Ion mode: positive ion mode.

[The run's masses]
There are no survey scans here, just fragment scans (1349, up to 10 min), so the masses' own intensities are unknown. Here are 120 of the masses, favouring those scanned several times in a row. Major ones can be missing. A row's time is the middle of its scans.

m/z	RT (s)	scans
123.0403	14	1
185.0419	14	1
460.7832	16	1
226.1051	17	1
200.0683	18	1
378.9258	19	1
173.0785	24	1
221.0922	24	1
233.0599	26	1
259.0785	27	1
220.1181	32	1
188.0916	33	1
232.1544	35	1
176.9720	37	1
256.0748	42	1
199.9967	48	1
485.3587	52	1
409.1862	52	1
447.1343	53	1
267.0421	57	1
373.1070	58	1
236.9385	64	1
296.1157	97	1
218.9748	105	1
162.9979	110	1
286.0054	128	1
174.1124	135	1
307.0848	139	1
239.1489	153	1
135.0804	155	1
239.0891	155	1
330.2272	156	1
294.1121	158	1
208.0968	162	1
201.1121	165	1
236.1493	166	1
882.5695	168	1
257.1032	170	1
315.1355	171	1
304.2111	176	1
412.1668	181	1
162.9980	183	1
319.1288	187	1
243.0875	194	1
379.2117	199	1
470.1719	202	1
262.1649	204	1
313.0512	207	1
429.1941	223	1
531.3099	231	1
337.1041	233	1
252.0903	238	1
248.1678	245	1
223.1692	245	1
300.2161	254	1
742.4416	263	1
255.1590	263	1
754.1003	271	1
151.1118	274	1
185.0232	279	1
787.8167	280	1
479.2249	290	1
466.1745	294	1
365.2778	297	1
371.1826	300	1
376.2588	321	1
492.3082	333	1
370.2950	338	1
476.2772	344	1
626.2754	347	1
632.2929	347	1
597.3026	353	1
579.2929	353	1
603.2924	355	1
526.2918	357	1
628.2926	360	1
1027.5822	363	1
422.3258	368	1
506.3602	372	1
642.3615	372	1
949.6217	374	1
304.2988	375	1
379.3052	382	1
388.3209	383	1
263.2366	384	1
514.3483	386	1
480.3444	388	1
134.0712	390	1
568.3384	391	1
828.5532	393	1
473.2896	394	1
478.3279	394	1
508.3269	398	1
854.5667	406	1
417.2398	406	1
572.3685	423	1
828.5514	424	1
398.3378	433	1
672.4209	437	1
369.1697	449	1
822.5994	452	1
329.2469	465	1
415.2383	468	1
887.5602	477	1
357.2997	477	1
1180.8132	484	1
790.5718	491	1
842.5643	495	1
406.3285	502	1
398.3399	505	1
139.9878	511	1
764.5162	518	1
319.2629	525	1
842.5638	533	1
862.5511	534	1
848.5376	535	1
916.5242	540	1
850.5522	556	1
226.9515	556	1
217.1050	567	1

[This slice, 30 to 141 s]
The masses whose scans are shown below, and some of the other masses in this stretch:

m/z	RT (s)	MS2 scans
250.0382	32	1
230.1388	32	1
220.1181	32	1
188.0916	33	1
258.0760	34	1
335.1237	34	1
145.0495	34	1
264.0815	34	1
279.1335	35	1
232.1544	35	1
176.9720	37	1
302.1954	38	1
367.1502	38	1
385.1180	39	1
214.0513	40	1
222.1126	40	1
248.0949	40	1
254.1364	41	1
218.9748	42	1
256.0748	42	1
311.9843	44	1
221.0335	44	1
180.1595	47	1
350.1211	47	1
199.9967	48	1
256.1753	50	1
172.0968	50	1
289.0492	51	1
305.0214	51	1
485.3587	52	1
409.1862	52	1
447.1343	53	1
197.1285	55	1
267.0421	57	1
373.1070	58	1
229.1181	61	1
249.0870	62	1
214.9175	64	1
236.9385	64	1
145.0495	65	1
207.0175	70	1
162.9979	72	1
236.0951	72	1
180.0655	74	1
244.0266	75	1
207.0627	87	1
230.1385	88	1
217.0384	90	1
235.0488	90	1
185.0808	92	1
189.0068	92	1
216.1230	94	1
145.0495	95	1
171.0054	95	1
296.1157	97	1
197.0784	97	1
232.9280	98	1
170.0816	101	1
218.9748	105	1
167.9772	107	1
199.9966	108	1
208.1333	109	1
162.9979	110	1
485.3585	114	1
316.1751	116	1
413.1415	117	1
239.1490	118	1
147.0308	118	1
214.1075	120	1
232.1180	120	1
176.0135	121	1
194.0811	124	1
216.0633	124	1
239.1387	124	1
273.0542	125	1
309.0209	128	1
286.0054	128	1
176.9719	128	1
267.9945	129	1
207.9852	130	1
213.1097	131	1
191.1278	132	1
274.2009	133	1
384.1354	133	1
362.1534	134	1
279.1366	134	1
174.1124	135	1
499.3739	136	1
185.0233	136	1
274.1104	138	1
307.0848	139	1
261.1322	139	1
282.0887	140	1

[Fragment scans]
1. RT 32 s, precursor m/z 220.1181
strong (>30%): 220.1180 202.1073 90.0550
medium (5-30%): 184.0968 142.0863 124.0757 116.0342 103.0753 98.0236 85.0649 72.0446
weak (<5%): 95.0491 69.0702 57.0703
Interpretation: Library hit: pantothenic acid; C9H17NO5; [M+H]+; CC(C)(CO)C(O)C(=O)NCCC(=O)O.
Fragment ions: 220.1180 C9H18NO5+ (precursor); 202.1073 C9H16NO4+; 184.0968 C9H14NO3+; 142.0863 C7H12NO2+; 124.0757 C7H10NO+; 116.0342 C4H6NO3+ (*C(=O)NCCC(=O)O); 103.0753 C5H11O2+ (*C(O)C(C)(C)CO); 98.0236 C4H4NO2+; 95.0491 C6H7O+; 90.0550 C3H8NO2+; 85.0649 C5H9O+; 72.0446 C3H6NO+; 69.0702 C5H9+; 57.0703 C4H9+

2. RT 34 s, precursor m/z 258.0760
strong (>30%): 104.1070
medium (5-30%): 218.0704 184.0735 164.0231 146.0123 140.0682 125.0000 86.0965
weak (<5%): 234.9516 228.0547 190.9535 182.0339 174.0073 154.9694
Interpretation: Low-mass fragments fit 104.1070 C5H14NO+. Often a marker: 104.1070 (choline); isomers are possible.

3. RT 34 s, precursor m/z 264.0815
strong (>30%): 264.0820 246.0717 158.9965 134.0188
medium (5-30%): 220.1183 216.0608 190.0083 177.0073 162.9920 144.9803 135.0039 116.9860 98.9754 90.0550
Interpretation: Elutes with scan 1, and together they fit one molecule, C9H17NO5, as [M+H]+ there and [M+2Na-H]+ here. Without that clue: Mass differences fit H2O to 246.0717. Low-mass fragments fit 90.0550 C3H8NO2+.

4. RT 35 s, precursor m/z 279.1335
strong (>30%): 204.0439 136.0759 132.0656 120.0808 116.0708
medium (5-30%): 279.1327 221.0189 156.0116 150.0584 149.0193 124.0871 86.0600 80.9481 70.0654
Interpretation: [M+H]+ of C14H18N2O4; probably NC(Cc1ccccc1)C(=O)N1CC(O)CC1C(=O)O or a near isomer. Confidence 0.74.
Fragment ions: 279.1327 C14H19N2O4+ (precursor); 136.0759 C8H10NO+; 132.0656 C5H10NO3+; 120.0808 C8H10N+; 116.0708 C5H10NO2+; 86.0600 C4H8NO+; 70.0654 C4H8N+

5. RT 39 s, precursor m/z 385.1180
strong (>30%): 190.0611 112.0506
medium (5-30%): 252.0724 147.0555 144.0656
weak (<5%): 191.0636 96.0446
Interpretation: Low-mass fragments fit 144.0656 C6H10NO3+, 112.0506 C4H6N3O+. Ranked ion formulas (unconfirmed): C15H21N4O6S+ 0.12.

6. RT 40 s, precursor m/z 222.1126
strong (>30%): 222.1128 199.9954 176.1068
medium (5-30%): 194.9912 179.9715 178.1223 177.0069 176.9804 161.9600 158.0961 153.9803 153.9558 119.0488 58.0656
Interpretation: C12H16NO3+; most likely C12H15NO3 as [M+H]+. No structure assigned. Confidence 0.79.
Fragment ions: 222.1128 C12H16NO3+ (precursor); 178.1223 C11H16NO+; 176.1068 C11H14NO+; 158.0961 C11H12N+; 119.0488 C8H7O+; 58.0656 C3H8N+

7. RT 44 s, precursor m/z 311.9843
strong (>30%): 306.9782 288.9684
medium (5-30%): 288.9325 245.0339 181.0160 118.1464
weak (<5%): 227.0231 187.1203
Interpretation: Reads as inorganic or metal-containing ion. Confidence 0.80.

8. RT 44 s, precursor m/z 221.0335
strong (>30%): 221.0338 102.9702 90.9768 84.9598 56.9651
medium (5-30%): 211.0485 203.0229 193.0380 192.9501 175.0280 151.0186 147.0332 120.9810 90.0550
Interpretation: Likely calcium adduct ion: CaC6H13O6+. Confidence 0.70.

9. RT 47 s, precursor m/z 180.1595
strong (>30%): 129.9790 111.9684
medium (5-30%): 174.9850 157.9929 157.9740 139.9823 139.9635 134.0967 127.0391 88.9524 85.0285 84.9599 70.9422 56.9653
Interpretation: Reads as inorganic or metal-containing ion. Confidence 0.80.

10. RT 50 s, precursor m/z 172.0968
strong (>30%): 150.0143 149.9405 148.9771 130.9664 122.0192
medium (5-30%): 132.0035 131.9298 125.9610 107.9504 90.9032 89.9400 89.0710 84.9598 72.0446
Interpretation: Tentative composition C8H14NO3+. Some main peaks are unassigned, so the spectrum may be mixed.

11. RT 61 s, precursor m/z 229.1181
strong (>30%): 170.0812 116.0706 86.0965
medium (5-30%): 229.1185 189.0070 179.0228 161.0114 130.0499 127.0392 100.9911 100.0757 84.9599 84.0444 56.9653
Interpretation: C10H17N2O4+; most likely C10H16N2O4 as [M+H]+. No structure assigned. Confidence 0.81. Class: Carboxylic acids and derivatives.
Fragment ions: 229.1185 C10H17N2O4+ (precursor); 170.0812 C8H12NO3+; 130.0499 C5H8NO3+; 127.0392 C6H7O3+; 116.0706 C5H10NO2+; 100.0757 C5H10NO+; 86.0965 C5H12N+; 84.0444 C4H6NO+

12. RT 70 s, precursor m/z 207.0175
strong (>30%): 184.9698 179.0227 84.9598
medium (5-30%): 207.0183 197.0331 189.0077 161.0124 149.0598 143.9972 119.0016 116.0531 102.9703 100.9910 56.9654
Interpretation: Likely calcium adduct ion: CaC5H11O6+. Confidence 0.85.

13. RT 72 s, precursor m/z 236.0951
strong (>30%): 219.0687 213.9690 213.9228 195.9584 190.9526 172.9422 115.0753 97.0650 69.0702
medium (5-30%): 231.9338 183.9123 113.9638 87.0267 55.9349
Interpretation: The ion is C9H18NO4S+. This scan alone may not settle the call. Some main peaks are unassigned, so the spectrum may be mixed.

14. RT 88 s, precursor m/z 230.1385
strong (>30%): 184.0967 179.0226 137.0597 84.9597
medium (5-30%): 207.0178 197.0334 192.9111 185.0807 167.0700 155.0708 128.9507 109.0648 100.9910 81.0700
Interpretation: Tentative composition C11H20NO4+. Confidence 0.54.
Fragment ions: 185.0807 C9H13O4+; 184.0967 C9H14NO3+; 167.0700 C9H11O3+; 155.0708 C8H11O3+; 137.0597 C8H9O2+; 109.0648 C7H9O+; 81.0700 C6H9+

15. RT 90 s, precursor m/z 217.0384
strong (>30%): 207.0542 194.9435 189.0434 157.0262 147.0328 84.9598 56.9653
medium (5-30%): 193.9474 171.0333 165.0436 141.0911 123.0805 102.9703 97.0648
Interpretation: Mass differences fit CO to 189.0434. Low-mass fragments fit 97.0648 C6H9O+.

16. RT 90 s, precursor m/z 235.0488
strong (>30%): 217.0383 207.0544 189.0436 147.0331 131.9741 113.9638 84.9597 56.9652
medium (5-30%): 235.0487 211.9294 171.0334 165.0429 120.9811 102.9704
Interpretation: Likely calcium adduct ion: CaC7H15O6+. Confidence 0.60.

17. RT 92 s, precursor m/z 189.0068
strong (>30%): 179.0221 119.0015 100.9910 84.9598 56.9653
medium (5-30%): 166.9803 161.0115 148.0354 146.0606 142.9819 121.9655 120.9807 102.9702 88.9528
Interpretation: Likely calcium adduct ion: CaC5H9O5+. Confidence 0.97.

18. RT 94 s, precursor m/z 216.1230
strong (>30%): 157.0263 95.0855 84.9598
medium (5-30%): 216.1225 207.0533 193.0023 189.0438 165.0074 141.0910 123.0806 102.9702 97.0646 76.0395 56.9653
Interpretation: C10H18NO4+; most likely C10H17NO4 as [M+H]+. No structure assigned. Confidence 0.88. Class: Carboxylic acids and derivatives.
Fragment ions: 216.1225 C10H18NO4+ (precursor); 141.0910 C8H13O2+; 123.0806 C8H11O+; 97.0646 C6H9O+; 95.0855 C7H11+; 76.0395 C2H6NO2+

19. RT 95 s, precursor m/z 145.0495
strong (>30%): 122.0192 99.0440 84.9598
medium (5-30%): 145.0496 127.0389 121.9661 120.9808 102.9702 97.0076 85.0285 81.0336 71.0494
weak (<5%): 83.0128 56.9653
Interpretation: Tentative composition C6H9O4+. Some main peaks are unassigned, so the spectrum may be mixed.

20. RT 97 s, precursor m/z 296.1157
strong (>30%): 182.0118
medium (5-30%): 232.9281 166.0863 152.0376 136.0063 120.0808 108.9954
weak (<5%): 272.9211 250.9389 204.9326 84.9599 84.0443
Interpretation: C11H22NO6S+; most likely C11H21NO6S as [M+H]+. No structure assigned. Confidence 0.81. Class: Carboxylic acids and derivatives. This scan alone may not settle the call.
Fragment ions: 182.0118 C4H8NO5S+; 166.0863 C9H12NO2+; 152.0376 C4H10NO3S+; 136.0063 C3H6NO3S+; 120.0808 C8H10N+; 108.9954 C2H5O3S+
Chance of each structure for C11H21NO6S [M+H]+: CCCCCC(=O)CC(NCCS(=O)(=O)O)C(=O)O (in silico): 15%; something else: 85%

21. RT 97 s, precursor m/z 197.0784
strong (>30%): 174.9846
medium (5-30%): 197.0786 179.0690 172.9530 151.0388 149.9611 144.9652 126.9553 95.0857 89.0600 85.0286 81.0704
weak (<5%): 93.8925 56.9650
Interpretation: Low-mass fragments fit 95.0857 C7H11+, 89.0600 C4H9O2+, 85.0286 C4H5O2+, 81.0704 C6H9+.

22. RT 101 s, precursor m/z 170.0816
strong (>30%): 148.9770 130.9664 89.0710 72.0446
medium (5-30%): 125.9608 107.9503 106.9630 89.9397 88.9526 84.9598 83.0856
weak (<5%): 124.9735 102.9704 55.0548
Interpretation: Low-mass fragments fit 89.0710 C3H9N2O+, 83.0856 C6H11+, 72.0446 C3H6NO+.

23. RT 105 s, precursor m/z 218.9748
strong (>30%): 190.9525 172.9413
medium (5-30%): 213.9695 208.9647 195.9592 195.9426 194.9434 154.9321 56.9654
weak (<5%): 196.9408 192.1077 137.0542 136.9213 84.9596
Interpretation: Reads as inorganic or metal-containing ion. Confidence 0.80.

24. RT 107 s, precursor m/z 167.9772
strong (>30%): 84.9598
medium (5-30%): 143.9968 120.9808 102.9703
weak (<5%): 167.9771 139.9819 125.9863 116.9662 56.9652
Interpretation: Reads as inorganic or metal-containing ion. Confidence 0.80.

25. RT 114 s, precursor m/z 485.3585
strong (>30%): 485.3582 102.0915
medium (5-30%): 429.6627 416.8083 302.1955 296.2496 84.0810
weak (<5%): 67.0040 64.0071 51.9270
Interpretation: C26H49N2O6+; most likely C26H48N2O6 as [M+H]+. No structure assigned. Confidence 0.89.
Fragment ions: 485.3582 C26H49N2O6+ (precursor); 302.1955 C15H28NO5+; 102.0915 C5H12NO+; 84.0810 C5H10N+
Chance of each structure for C26H48N2O6 [M+H]+: CC1(C)CC(OC(=O)CCC(=O)OC2CC(C)(C)N(CCO)C(C)(C)C2)CC(C)(C)N1CCO: 45%; CC1(C)CC(C(CC(=O)O)(C(=O)O)C2CC(C)(C)N(CCO)C(C)(C)C2)CC(C)(C)N1CCO: 9%; CCON1C(C)(C)CC(OC(=O)CCC(=O)OC2CC(C)(C)N(OCC)C(C)(C)C2)CC1(C)C: 9%; CON1C(C)(C)CC(OC(=O)CCCCC(=O)OC2CC(C)(C)N(OC)C(C)(C)C2)CC1(C)C: 6%; CC(O)N1C(C)(C)CC(OC(=O)CCC(=O)OC2CC(C)(C)N(C(C)O)C(C)(C)C2)CC1(C)C: 4%; something else: 27%

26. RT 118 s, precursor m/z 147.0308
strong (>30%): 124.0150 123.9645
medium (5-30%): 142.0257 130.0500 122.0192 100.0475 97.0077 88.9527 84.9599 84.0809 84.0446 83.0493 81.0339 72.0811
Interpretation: Low-mass fragments fit 84.0446 C4H6NO+, 83.0493 C5H7O+, 81.0339 C5H5O+. Often a marker: 84.0446 (glutamate or glutamine fragment); isomers are possible.

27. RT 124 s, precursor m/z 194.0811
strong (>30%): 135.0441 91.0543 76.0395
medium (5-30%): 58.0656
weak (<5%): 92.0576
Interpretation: Best structure, with high confidence: Phenylacetylglycine, O=C(O)CNC(=O)Cc1ccccc1 (C10H11NO3, [M+H]+). Confidence 0.93.
Fragment ions: 135.0441 C8H7O2+; 91.0543 C7H7+ benzyl/tropylium; 76.0395 C2H6NO2+; 58.0656 C3H8N+
Chance of each structure for C10H11NO3 [M+H]+: Phenylacetylglycine, O=C(O)CNC(=O)Cc1ccccc1: 93%; something else: 7%

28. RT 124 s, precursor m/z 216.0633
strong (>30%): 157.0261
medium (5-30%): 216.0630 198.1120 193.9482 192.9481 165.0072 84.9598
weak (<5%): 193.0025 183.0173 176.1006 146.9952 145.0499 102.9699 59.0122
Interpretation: Comes out with scan 27, and the two masses fit one molecule, C10H11NO3, as [M+H]+ there and [M+Na]+ here. Likely Phenylacetylglycine, O=C(O)CNC(=O)Cc1ccccc1 (C10H11NO3, [M+Na]+). Another ion of the same compound would help confirm this. Confidence 0.86.
Fragment ions: 216.0630 C10H11NNaO3+ (precursor); 157.0261 C8H6NaO2+

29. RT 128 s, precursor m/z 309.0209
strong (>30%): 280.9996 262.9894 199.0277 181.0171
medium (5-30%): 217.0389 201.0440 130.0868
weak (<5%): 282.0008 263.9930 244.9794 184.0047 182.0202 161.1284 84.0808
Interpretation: Likely calcium adduct ion: CaC11H13N2O4S+. Confidence 0.67.

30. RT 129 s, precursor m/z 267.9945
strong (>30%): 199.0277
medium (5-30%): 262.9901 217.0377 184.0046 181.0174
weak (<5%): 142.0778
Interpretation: Reads as metal adduct ion. Confidence 0.72.

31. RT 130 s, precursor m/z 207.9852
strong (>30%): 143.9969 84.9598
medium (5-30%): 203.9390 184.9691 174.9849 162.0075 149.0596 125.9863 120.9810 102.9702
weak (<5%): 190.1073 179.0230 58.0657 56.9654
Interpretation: Reads as inorganic or metal-containing ion. Confidence 0.80.

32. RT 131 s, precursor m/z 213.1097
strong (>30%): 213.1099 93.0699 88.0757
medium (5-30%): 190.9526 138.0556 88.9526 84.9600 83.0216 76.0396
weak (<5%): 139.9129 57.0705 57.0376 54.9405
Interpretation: Tentative composition C9H18NaO4+. Another ion of the same compound would help confirm this.

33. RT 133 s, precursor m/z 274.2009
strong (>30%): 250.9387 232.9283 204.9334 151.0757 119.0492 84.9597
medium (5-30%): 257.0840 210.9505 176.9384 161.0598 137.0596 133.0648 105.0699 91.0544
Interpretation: Tentative composition C14H28NO4+. Another ion of the same compound would help confirm this. Some main peaks are unassigned, so the spectrum may be mixed.

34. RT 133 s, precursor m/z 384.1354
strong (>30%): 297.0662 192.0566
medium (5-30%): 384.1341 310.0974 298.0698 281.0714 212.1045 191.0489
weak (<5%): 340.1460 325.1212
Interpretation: Ranked ion formulas (unconfirmed): C18H23N3NaO3S+ 0.17.

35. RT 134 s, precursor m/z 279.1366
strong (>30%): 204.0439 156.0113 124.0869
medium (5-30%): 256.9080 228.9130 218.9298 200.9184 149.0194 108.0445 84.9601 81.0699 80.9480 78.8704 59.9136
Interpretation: Low-mass fragments fit 124.0869 C6H10N3+, 81.0699 C6H9+.

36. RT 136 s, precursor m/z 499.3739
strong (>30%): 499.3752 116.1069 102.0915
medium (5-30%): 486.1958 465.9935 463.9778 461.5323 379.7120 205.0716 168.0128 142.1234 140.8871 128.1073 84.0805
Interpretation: Tentative composition C27H51N2O6+. This scan alone may not settle the call. Confidence 0.81.
Fragment ions: 499.3752 C27H51N2O6+ (precursor); 205.0716 C8H13O6+; 142.1234 C8H16NO+; 128.1073 C7H14NO+; 116.1069 C6H14NO+; 102.0915 C5H12NO+; 84.0805 C5H10N+

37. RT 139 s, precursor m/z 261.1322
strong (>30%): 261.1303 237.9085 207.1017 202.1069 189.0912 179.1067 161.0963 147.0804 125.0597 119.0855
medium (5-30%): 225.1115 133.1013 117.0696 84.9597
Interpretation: Mass differences fit 2 H2O to 225.1115, 3 H2O to 207.1017. Low-mass fragments fit 133.1013 C10H13+, 125.0597 C7H9O2+, 119.0855 C9H11+, 117.0696 C9H9+.

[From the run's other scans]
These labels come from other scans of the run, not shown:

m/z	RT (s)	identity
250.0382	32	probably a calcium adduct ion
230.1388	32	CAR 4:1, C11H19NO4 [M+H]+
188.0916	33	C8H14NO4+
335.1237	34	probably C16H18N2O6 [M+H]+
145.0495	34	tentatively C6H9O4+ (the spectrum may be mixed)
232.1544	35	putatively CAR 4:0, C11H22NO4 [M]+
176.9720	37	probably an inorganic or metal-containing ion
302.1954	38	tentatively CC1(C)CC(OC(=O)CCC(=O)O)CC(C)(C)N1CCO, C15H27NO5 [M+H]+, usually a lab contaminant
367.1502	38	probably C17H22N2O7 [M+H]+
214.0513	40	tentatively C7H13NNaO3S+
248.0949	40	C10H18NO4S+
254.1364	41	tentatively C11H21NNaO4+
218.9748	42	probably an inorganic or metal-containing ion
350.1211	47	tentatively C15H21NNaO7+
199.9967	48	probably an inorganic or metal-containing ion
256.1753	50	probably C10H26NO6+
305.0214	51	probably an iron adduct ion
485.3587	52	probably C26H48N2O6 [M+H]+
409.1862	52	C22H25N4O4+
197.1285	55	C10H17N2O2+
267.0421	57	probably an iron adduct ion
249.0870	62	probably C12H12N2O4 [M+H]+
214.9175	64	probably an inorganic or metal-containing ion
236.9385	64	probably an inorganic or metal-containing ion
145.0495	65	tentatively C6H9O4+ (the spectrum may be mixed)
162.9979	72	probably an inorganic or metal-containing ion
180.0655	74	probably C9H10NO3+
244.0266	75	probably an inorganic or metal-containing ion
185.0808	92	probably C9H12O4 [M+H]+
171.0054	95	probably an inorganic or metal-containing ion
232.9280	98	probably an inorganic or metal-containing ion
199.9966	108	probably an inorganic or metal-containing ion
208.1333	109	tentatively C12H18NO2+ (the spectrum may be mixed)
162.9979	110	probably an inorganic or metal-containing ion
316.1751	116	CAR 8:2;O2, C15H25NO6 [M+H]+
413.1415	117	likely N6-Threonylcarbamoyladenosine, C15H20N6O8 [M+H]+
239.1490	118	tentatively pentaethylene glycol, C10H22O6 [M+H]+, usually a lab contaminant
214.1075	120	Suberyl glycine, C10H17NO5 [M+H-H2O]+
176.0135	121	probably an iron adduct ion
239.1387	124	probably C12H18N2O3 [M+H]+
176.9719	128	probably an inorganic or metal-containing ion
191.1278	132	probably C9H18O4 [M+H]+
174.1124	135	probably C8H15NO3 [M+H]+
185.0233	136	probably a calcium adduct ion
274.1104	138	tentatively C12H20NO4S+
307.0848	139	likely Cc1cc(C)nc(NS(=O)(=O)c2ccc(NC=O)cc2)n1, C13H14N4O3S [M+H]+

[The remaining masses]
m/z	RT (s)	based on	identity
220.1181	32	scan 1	putatively pantothenic acid, C9H17NO5 [M+H]+
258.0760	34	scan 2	unknown
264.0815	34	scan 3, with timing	probably [M+2Na-H]+ of the molecule that gives 220.1181 (putatively pantothenic acid)
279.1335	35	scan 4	likely NC(Cc1ccccc1)C(=O)N1CC(O)CC1C(=O)O or an isomer, C14H18N2O4 [M+H]+
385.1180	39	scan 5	unknown
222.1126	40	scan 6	probably C12H15NO3 [M+H]+
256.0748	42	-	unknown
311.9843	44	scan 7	probably an inorganic or metal-containing ion
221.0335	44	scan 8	probably a calcium adduct ion
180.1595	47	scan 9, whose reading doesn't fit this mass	unknown
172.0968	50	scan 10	tentatively C8H14NO3+ (the spectrum may be mixed)
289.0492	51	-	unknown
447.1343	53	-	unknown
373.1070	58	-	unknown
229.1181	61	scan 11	probably C10H16N2O4 [M+H]+
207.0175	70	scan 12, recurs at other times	probably a calcium adduct ion (perhaps background, or a peak's tail)
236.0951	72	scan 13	probably C9H18NO4S+ (the spectrum may be mixed)
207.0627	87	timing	probably [M+Na]+ of the molecule that gives 185.0808 (C9H12O4)
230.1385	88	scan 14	tentatively C11H20NO4+
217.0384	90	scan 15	unknown
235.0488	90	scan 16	probably a calcium adduct ion
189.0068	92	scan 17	probably a calcium adduct ion
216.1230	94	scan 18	probably C10H17NO4 [M+H]+
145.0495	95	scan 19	tentatively C6H9O4+ (the spectrum may be mixed)
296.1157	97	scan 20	probably C11H21NO6S [M+H]+
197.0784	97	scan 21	unknown
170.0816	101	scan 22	unknown
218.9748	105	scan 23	probably an inorganic or metal-containing ion
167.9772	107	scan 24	probably an inorganic or metal-containing ion
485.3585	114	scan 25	probably C26H48N2O6 [M+H]+
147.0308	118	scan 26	unknown
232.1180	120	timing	probably [M+H]+ of the molecule that gives 214.1075 (Suberyl glycine)
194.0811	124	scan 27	Phenylacetylglycine, C10H11NO3 [M+H]+
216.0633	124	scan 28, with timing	probably [M+Na]+ of the molecule that gives 194.0811 (Phenylacetylglycine)
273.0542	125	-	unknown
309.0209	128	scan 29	probably a calcium adduct ion
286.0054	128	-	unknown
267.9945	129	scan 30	probably a metal adduct ion
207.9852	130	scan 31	probably an inorganic or metal-containing ion
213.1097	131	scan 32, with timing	probably [M+Na]+ of the molecule that gives 191.1278 (C9H18O4)
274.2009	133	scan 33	tentatively C14H28NO4+ (the spectrum may be mixed)
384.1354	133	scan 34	unknown
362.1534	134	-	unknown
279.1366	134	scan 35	unknown
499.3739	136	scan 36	tentatively C27H51N2O6+
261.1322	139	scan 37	unknown
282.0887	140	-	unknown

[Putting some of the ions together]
- At 32 s, 2 masses probably come from one molecule, putatively pantothenic acid (C9H17NO5): 220.1181 [M+H]+ and 264.0815 [M+2Na-H]+.
- At 92 s, 2 masses probably come from one molecule, C9H12O4: 185.0808 [M+H]+ and 207.0627 [M+Na]+.
- At 120 s, 2 masses probably come from one molecule, Suberyl glycine (C10H17NO5): 214.1075 [M+H-H2O]+ and 232.1180 [M+H]+.
- At 124 s, 2 masses probably come from one molecule, Phenylacetylglycine (C10H11NO3): 194.0811 [M+H]+ and 216.0633 [M+Na]+.
- At 132 s, 2 masses probably come from one molecule, C9H18O4: 191.1278 [M+H]+ and 213.1097 [M+Na]+.